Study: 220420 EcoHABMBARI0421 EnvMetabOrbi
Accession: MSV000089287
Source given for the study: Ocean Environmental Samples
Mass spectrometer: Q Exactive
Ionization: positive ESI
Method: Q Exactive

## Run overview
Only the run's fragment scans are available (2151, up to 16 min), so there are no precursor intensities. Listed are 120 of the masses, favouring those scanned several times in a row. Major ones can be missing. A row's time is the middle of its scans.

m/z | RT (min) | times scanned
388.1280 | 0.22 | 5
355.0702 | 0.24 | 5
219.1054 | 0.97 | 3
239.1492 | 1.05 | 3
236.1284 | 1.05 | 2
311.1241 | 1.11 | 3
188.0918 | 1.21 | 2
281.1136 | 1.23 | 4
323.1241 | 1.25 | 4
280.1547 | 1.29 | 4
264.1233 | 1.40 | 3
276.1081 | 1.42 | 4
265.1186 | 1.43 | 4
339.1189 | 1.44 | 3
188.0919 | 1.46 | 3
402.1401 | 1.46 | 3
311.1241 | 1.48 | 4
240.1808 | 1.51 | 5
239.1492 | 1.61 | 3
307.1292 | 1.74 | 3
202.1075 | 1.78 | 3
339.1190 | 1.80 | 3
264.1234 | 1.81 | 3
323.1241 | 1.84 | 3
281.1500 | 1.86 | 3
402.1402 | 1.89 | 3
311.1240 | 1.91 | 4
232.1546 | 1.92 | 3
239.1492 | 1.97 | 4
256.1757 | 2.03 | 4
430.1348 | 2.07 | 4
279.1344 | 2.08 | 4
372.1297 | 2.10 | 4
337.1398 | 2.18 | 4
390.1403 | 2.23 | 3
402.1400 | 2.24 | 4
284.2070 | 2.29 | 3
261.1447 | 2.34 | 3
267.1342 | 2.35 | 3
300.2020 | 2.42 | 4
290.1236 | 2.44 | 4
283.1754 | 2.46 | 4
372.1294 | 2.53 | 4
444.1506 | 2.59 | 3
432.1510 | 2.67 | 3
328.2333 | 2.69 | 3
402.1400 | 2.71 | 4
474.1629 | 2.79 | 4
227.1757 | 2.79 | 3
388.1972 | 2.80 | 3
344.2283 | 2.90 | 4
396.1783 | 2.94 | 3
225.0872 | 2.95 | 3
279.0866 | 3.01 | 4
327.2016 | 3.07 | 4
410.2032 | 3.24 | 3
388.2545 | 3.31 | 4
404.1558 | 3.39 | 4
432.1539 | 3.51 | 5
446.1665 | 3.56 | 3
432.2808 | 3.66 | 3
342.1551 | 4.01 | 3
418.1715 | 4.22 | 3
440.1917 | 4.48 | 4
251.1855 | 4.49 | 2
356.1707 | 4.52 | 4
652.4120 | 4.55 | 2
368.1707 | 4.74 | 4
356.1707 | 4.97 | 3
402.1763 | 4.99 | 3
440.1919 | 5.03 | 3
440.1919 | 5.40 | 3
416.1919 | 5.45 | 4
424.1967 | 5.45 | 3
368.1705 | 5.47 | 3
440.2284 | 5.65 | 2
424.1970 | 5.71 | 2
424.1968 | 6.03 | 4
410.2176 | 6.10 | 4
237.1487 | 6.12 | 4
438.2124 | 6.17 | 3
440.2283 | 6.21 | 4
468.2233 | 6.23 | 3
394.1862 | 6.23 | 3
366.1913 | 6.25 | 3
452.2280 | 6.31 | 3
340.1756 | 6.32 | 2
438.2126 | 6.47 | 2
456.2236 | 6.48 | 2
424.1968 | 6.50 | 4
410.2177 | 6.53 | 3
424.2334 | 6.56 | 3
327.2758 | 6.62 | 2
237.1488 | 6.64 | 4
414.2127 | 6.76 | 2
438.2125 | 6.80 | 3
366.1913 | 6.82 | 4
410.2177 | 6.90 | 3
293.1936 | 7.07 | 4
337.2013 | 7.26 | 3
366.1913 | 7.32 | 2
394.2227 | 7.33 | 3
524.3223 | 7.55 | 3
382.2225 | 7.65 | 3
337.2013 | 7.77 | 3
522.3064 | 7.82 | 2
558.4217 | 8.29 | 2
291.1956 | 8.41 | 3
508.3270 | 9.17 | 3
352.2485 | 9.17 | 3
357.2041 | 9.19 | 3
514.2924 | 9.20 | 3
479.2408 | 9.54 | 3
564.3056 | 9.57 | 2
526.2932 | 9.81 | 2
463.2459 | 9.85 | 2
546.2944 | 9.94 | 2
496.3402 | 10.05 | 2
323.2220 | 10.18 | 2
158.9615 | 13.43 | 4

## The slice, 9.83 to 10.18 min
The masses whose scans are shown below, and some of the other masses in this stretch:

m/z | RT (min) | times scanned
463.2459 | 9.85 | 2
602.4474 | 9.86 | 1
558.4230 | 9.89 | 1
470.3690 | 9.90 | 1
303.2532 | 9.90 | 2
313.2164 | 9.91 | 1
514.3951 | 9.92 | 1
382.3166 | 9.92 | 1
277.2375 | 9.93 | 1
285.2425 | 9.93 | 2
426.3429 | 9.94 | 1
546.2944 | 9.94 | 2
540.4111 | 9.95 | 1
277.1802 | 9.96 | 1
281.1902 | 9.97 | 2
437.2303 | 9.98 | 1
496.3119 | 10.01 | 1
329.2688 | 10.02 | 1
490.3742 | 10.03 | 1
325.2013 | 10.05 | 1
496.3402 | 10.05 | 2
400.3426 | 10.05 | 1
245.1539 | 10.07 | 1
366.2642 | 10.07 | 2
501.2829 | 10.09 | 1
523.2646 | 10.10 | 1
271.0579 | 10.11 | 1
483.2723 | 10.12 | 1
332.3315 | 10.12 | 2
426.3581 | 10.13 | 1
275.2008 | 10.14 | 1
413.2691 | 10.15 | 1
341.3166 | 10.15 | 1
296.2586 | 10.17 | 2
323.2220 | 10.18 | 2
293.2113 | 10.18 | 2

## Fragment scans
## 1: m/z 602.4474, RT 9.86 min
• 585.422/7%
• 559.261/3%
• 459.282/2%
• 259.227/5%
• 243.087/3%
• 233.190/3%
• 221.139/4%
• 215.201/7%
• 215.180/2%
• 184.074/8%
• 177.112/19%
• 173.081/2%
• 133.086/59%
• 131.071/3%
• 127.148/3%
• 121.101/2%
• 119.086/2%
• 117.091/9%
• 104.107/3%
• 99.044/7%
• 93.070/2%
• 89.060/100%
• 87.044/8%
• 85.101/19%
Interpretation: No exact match. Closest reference: Polidocanol, CCCCCCCCCCCCOCCOCCOCCOCCOCCOCCOCCOCCOCCO ([M+NH4]+ 600.4681), shifted by +1.9793 (+O -CH2). So [M+NH4]+ of C29H60O11. The scaffold is a hypothesis.
Peak assignments:
- m/z 85.101 C6H13+
- m/z 87.044 C4H7O2+
- m/z 89.060 C4H9O2+
- m/z 117.091 C6H13O2+
- m/z 127.148 C9H19+
- m/z 131.071 C6H11O3+
- m/z 133.086 C6H13O3+
- m/z 177.112 C8H17O4+
- m/z 215.201 C13H27O2+
- m/z 221.139 C10H21O5+
- m/z 259.227 C15H31O3+
- m/z 585.422 C29H61O11+ loss of NH3

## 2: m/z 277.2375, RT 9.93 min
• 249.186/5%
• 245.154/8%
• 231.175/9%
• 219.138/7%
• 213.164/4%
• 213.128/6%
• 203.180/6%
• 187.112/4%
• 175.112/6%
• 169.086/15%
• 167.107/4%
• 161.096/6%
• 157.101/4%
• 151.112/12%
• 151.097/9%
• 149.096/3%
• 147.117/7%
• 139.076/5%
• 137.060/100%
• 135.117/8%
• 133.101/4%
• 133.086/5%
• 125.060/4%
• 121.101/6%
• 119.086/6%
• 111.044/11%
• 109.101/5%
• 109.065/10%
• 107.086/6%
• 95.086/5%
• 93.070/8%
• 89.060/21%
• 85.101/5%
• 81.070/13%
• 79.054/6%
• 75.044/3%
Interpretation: C15H33O4+; most likely C15H32O4 as [M+H]+. No structure assigned.

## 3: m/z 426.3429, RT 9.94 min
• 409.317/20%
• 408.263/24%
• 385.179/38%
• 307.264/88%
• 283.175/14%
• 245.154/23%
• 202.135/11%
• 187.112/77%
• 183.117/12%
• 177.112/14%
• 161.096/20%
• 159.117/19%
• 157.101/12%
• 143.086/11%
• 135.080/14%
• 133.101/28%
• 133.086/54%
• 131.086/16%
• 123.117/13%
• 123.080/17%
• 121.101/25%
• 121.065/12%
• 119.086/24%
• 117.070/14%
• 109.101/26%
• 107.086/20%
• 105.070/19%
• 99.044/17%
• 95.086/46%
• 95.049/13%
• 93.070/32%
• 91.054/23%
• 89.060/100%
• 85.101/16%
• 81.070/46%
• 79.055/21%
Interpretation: [M+NH4]+ of C21H44O7; best candidate, uncertain: CCCCCCCCCOCCOCCOCCOCCOCCOCCO. Likely class: Organooxygen compounds. This scan alone may not settle the call.
Chance of each structure for C21H44O7 [M+NH4]+:
- CCCCCCCCCOCCOCCOCCOCCOCCOCCO 0.56
- not listed 0.44
Peak assignments:
- m/z 79.055 C6H7+
- m/z 81.070 C6H9+
- m/z 85.101 C6H13+
- m/z 89.060 C4H9O2+
- m/z 91.054 C7H7+
- m/z 93.070 C7H9+
- m/z 95.049 C6H7O+
- m/z 95.086 C7H11+
- m/z 99.044 C5H7O2+
- m/z 105.070 C8H9+
- m/z 107.086 C8H11+
- m/z 109.101 C8H13+
- m/z 117.070 C9H9+
- m/z 119.086 C9H11+
- m/z 121.065 C8H9O+
- m/z 121.101 C9H13+
- m/z 123.080 C8H11O+
- m/z 123.117 C9H15+
- m/z 131.086 C10H11+
- m/z 133.086 C6H13O3+
- m/z 133.101 C10H13+
- m/z 135.080 C9H11O+
- m/z 143.086 C11H11+
- m/z 157.101 C12H13+
- m/z 159.117 C12H15+
- m/z 161.096 C11H13O+
- m/z 177.112 C8H17O4+
- m/z 183.117 C14H15+
- m/z 187.112 C13H15O+
- m/z 202.135 C14H18O+•
- m/z 283.175 C12H27O7+
- m/z 307.264 C20H35O2+
- m/z 409.317 C21H45O7+ loss of NH3

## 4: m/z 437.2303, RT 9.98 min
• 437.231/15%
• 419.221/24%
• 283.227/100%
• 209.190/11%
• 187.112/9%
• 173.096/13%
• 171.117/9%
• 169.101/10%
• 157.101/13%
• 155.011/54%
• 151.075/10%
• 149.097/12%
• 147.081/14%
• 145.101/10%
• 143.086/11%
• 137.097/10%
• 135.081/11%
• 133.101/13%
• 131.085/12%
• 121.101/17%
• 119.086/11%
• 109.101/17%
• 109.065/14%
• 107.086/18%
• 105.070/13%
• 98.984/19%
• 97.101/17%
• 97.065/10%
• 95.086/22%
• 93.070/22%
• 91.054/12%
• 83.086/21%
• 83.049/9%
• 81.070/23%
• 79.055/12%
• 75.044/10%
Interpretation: Tentatively the lipid LPG 14:1 (C20H39O9P, [M+H-H2O]+). Another ion of the same compound would help confirm this.
Peak assignments:
- m/z 75.044 C3H7O2+
- m/z 79.055 C6H7+
- m/z 81.070 C6H9+
- m/z 83.049 C5H7O+
- m/z 83.086 C6H11+
- m/z 91.054 C7H7+
- m/z 93.070 C7H9+
- m/z 95.086 C7H11+
- m/z 97.065 C6H9O+
- m/z 97.101 C7H13+
- m/z 98.984 H4O4P+
- m/z 105.070 C8H9+
- m/z 107.086 C8H11+
- m/z 109.065 C7H9O+
- m/z 109.101 C8H13+
- m/z 119.086 C9H11+
- m/z 121.101 C9H13+
- m/z 131.085 C10H11+
- m/z 133.101 C10H13+
- m/z 135.081 C9H11O+
- m/z 137.097 C9H13O+
- m/z 143.086 C11H11+
- m/z 145.101 C11H13+
- m/z 147.081 C10H11O+
- m/z 149.097 C10H13O+
- m/z 151.075 C9H11O2+
- m/z 155.011 C3H8O5P+
- m/z 157.101 C12H13+
- m/z 169.101 C13H13+
- m/z 171.117 C13H15+
- m/z 173.096 C12H13O+
- m/z 187.112 C13H15O+
- m/z 209.190 C14H25O+
- m/z 283.227 C17H31O3+
- m/z 437.231 precursor

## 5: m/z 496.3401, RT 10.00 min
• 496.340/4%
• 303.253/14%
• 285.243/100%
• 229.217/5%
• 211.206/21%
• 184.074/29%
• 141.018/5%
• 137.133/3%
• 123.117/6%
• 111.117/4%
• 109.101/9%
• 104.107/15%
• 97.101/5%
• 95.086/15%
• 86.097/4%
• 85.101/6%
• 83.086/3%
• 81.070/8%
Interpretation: The ion is C24H51NO7P+.
Peak assignments:
- m/z 81.070 C6H9+
- m/z 85.101 C6H13+
- m/z 86.097 C5H12N+
- m/z 95.086 C7H11+
- m/z 97.101 C7H13+
- m/z 104.107 C5H14NO+
- m/z 109.101 C8H13+
- m/z 111.117 C8H15+
- m/z 123.117 C9H15+
- m/z 141.018 C6H5O4+
- m/z 184.074 C5H15NO4P+
- m/z 211.206 C14H27O+
- m/z 229.217 C14H29O2+
- m/z 285.243 C17H33O3+
- m/z 303.253 C17H35O4+
- m/z 496.340 precursor

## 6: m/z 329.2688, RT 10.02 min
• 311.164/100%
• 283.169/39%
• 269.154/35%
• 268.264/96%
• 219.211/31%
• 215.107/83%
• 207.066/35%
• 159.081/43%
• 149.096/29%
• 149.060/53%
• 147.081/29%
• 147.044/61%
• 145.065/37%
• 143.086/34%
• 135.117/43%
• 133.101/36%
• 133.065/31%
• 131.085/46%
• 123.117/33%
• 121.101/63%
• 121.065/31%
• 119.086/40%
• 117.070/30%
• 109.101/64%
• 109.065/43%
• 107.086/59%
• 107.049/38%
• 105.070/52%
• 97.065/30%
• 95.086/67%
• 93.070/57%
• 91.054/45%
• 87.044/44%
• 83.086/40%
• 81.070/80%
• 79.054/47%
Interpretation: C19H37O4+; most likely C19H36O4 as [M+H]+. No structure assigned.
Peak assignments:
- m/z 79.054 C6H7+
- m/z 81.070 C6H9+
- m/z 83.086 C6H11+
- m/z 87.044 C4H7O2+
- m/z 91.054 C7H7+
- m/z 93.070 C7H9+
- m/z 95.086 C7H11+
- m/z 97.065 C6H9O+
- m/z 105.070 C8H9+
- m/z 107.049 C7H7O+
- m/z 107.086 C8H11+
- m/z 109.065 C7H9O+
- m/z 109.101 C8H13+
- m/z 117.070 C9H9+
- m/z 119.086 C9H11+
- m/z 121.065 C8H9O+
- m/z 121.101 C9H13+
- m/z 123.117 C9H15+
- m/z 131.085 C10H11+
- m/z 133.065 C9H9O+
- m/z 133.101 C10H13+
- m/z 135.117 C10H15+
- m/z 143.086 C11H11+
- m/z 147.081 C10H11O+
- m/z 149.096 C10H13O+
- m/z 219.211 C16H27+

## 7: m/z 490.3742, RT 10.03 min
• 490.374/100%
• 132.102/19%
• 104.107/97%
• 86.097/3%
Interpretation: Likely LDGCC 16:0, CCCCCCCCCCCCCCCC(=O)OCC(O)COC(OCC[N+](C)(C)C)C(=O)[O-] or a close isomer (C26H51NO7, [M+H]+).
Peak assignments:
- m/z 104.107 C5H14NO+
- m/z 132.102 C6H14NO2+
- m/z 490.374 precursor

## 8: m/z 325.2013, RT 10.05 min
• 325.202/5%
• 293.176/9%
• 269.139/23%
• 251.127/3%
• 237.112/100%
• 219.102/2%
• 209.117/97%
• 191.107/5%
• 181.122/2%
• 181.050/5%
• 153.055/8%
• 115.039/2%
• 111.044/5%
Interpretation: C18H29O5+; most likely C18H28O5 as [M+H]+. No structure assigned.
Peak assignments:
- m/z 111.044 C6H7O2+
- m/z 153.055 C8H9O3+
- m/z 181.050 C9H9O4+
- m/z 191.107 C12H15O2+
- m/z 209.117 C12H17O3+
- m/z 237.112 C13H17O4+ loss of C5H12O
- m/z 269.139 C14H21O5+ loss of C4H8
- m/z 293.176 C17H25O4+ loss of CH4O
- m/z 325.202 precursor

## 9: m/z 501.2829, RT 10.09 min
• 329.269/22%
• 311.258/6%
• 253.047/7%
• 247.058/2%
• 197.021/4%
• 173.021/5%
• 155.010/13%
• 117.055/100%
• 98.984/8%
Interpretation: Tentatively the lipid LPG 16:0;O (C22H45O10P, [M+H]+).
Peak assignments:
- m/z 98.984 H4O4P+
- m/z 117.055 C5H9O3+
- m/z 155.010 C3H8O5P+
- m/z 173.021 C3H10O6P+
- m/z 197.021 C5H10O6P+
- m/z 253.047 C8H14O7P+
- m/z 311.258 C19H35O3+
- m/z 329.269 C19H37O4+

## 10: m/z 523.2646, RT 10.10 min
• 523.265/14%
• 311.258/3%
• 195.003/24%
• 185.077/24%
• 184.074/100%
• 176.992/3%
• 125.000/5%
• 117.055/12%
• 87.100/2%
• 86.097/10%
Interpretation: Comes out with scan 9, and together they fit one molecule, C22H45O10P, as [M+H]+ there and [M+Na]+ here. Going by this scan only: Fragments with one fitting formula: 117.055 C5H9O3+, 86.097 C5H12N+.

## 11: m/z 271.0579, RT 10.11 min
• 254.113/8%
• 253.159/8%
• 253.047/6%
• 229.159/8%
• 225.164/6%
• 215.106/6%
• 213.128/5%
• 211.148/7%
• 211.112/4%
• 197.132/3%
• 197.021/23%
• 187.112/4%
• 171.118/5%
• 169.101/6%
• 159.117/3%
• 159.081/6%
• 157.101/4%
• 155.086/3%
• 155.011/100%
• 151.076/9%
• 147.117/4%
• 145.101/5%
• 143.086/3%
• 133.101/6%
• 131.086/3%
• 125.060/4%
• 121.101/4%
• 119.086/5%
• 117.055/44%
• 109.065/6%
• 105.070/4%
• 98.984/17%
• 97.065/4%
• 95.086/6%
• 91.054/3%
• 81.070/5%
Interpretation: Formula candidates: C8H16O8P+, score 0.86; C13H12NaO5+, score 0.12. Top candidate: [M+H]+ of C8H15O8P. Under C8H16O8P+: peaks explained: 253.047 C8H14O7P+, 197.021 C5H10O6P+, 155.011 C3H8O5P+, 125.060 C7H9O2+, 117.055 C5H9O3+, 109.065 C7H9O+, 105.070 C8H9+, 98.984 H4O4P+, 95.086 C7H11+, 81.070 C6H9+.

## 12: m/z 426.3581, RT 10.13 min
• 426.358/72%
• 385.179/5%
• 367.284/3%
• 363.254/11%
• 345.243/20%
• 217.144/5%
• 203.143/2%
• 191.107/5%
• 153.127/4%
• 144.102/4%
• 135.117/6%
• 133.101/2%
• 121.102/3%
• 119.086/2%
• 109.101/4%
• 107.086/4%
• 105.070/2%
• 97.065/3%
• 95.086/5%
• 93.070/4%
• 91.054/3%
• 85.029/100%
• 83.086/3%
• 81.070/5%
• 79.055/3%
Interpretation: acylcarnitine; CAR 18:1; C25H47NO4; [M+H]+. The chain is known only by its carbons and double bonds.
Peak assignments:
- m/z 81.070 C6H9+
- m/z 85.029 C4H5O2+
- m/z 93.070 C7H9+
- m/z 95.086 C7H11+
- m/z 107.086 C8H11+
- m/z 109.101 C8H13+
- m/z 135.117 C10H15+
- m/z 191.107 C12H15O2+
- m/z 217.144 C11H21O4+
- m/z 426.358 precursor

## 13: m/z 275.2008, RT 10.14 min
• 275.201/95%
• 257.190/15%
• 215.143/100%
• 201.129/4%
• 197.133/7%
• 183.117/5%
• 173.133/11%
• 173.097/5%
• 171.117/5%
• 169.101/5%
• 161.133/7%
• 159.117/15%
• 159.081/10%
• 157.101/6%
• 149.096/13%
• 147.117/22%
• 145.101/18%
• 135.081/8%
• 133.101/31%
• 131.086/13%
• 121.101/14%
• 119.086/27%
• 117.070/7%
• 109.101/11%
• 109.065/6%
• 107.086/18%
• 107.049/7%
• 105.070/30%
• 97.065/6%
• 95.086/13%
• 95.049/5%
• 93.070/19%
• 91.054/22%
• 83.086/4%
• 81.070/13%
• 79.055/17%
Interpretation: The ion is C18H27O2+.
Peak assignments:
- m/z 79.055 C6H7+
- m/z 81.070 C6H9+
- m/z 83.086 C6H11+
- m/z 91.054 C7H7+
- m/z 93.070 C7H9+
- m/z 95.049 C6H7O+
- m/z 95.086 C7H11+
- m/z 97.065 C6H9O+
- m/z 105.070 C8H9+
- m/z 107.049 C7H7O+
- m/z 107.086 C8H11+
- m/z 109.065 C7H9O+
- m/z 109.101 C8H13+
- m/z 117.070 C9H9+
- m/z 119.086 C9H11+
- m/z 121.101 C9H13+
- m/z 131.086 C10H11+
- m/z 133.101 C10H13+
- m/z 135.081 C9H11O+
- m/z 145.101 C11H13+
- m/z 147.117 C11H15+
- m/z 149.096 C10H13O+
- m/z 157.101 C12H13+
- m/z 159.081 C11H11O+
- m/z 159.117 C12H15+
- m/z 161.133 C12H17+
- m/z 171.117 C13H15+
- m/z 173.097 C12H13O+
- m/z 173.133 C13H17+
- m/z 197.133 C15H17+
- m/z 201.129 C14H17O+ loss of C4H10O
- m/z 215.143 C15H19O+ loss of C3H8O
- m/z 257.190 C18H25O+ loss of H2O
- m/z 275.201 precursor

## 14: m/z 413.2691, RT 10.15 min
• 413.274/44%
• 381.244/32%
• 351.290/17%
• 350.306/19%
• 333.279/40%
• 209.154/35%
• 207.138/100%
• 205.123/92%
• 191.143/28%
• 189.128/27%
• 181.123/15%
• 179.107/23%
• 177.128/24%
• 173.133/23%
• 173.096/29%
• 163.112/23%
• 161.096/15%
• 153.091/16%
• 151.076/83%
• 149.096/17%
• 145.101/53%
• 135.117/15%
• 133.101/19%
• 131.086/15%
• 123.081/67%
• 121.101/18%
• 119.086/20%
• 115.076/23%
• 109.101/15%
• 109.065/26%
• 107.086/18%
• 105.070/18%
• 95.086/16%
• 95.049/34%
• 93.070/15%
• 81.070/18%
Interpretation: The ion is C26H37O4+.
Peak assignments:
- m/z 81.070 C6H9+
- m/z 93.070 C7H9+
- m/z 95.049 C6H7O+
- m/z 95.086 C7H11+
- m/z 105.070 C8H9+
- m/z 107.086 C8H11+
- m/z 109.065 C7H9O+
- m/z 109.101 C8H13+
- m/z 115.076 C6H11O2+
- m/z 119.086 C9H11+
- m/z 121.101 C9H13+
- m/z 123.081 C8H11O+
- m/z 131.086 C10H11+
- m/z 133.101 C10H13+
- m/z 135.117 C10H15+
- m/z 145.101 C11H13+
- m/z 149.096 C10H13O+
- m/z 151.076 C9H11O2+
- m/z 153.091 C9H13O2+
- m/z 161.096 C11H13O+
- m/z 163.112 C11H15O+
- m/z 173.096 C12H13O+
- m/z 173.133 C13H17+
- m/z 177.128 C12H17O+
- m/z 179.107 C11H15O2+
- m/z 181.123 C11H17O2+
- m/z 189.128 C13H17O+
- m/z 191.143 C13H19O+
- m/z 205.123 C13H17O2+
- m/z 207.138 C13H19O2+
- m/z 209.154 C13H21O2+
- m/z 413.274 precursor

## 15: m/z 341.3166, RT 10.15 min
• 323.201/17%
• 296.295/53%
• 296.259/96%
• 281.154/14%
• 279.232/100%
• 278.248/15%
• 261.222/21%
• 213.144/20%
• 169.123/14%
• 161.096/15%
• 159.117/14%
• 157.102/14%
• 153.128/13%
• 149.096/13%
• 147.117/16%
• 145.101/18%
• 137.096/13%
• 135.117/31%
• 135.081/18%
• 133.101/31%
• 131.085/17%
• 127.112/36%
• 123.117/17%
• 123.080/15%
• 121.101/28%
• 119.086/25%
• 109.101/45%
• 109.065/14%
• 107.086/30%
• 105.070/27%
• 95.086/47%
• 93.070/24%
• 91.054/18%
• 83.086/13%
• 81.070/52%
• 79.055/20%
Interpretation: Best ion formula, uncertain: C20H41N2O2+. The call may need more than this one scan.
Peak assignments:
- m/z 79.055 C6H7+
- m/z 81.070 C6H9+
- m/z 83.086 C6H11+
- m/z 91.054 C7H7+
- m/z 93.070 C7H9+
- m/z 95.086 C7H11+
- m/z 105.070 C8H9+
- m/z 107.086 C8H11+
- m/z 109.065 C7H9O+
- m/z 109.101 C8H13+
- m/z 119.086 C9H11+
- m/z 121.101 C9H13+
- m/z 123.080 C8H11O+
- m/z 123.117 C9H15+
- m/z 127.112 C8H15O+
- m/z 131.085 C10H11+
- m/z 133.101 C10H13+
- m/z 135.081 C9H11O+
- m/z 135.117 C10H15+
- m/z 137.096 C9H13O+
- m/z 145.101 C11H13+
- m/z 147.117 C11H15+
- m/z 149.096 C10H13O+
- m/z 153.128 C10H17O+
- m/z 157.102 C12H13+
- m/z 159.117 C12H15+
- m/z 161.096 C11H13O+
- m/z 169.123 C10H17O2+
- m/z 278.248 C18H32NO+
- m/z 296.259 C18H34NO2+ loss of C2H7N
- m/z 296.295 C19H38NO+ loss of CH3NO

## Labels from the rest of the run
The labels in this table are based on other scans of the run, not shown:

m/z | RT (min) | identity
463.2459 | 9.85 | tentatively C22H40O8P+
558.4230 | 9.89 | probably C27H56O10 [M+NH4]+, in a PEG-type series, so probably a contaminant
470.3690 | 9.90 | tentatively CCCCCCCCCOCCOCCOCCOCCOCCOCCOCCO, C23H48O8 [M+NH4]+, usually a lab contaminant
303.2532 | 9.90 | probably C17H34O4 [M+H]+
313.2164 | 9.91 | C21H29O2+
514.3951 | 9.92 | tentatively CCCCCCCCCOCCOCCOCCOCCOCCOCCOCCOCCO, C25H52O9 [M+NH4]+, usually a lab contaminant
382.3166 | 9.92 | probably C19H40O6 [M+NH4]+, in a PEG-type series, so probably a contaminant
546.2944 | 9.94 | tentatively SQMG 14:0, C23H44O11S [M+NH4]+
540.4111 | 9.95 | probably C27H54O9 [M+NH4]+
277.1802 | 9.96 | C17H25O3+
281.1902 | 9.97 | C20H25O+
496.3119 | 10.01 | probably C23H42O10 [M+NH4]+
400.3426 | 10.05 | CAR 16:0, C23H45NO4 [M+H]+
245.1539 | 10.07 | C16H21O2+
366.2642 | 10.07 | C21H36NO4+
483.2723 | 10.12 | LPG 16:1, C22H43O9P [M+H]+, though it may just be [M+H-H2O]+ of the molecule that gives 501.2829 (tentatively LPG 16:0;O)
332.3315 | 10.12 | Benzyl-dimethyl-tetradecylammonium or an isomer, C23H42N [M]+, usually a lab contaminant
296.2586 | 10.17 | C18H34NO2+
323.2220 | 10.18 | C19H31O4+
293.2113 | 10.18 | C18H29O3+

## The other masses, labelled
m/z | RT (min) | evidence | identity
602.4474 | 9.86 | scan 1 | probably C29H60O11 [M+NH4]+, in a PEG-type series, so probably a contaminant
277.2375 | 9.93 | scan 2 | probably C15H32O4 [M+H]+
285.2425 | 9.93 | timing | probably [M+H-H2O]+ of the molecule that gives 303.2532 (C17H34O4)
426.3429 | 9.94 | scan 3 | tentatively CCCCCCCCCOCCOCCOCCOCCOCCOCCO, C21H44O7 [M+NH4]+, usually a lab contaminant
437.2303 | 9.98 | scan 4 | tentatively LPG 14:1, C20H39O9P [M+H-H2O]+
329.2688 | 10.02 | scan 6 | probably C19H36O4 [M+H]+
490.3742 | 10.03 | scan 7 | likely LDGCC 16:0 or an isomer, C26H51NO7 [M+H]+
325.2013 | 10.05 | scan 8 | probably C18H28O5 [M+H]+
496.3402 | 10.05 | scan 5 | C24H51NO7P+
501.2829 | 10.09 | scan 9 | tentatively LPG 16:0;O, C22H45O10P [M+H]+
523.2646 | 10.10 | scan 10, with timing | probably [M+Na]+ of the molecule that gives 501.2829 (tentatively LPG 16:0;O)
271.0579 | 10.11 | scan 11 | no label
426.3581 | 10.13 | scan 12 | CAR 18:1, C25H47NO4 [M+H]+
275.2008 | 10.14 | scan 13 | C18H27O2+
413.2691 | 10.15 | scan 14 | C26H37O4+
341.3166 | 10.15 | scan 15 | tentatively C20H41N2O2+

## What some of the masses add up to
- At 9.90 min, 2 masses probably come from one molecule, C17H34O4: 303.2532 [M+H]+ and 285.2425 [M+H-H2O]+.
- At 10.09 min, 2 masses probably come from one molecule, tentatively LPG 16:0;O (C22H45O10P): 501.2829 [M+H]+ and 523.2646 [M+Na]+.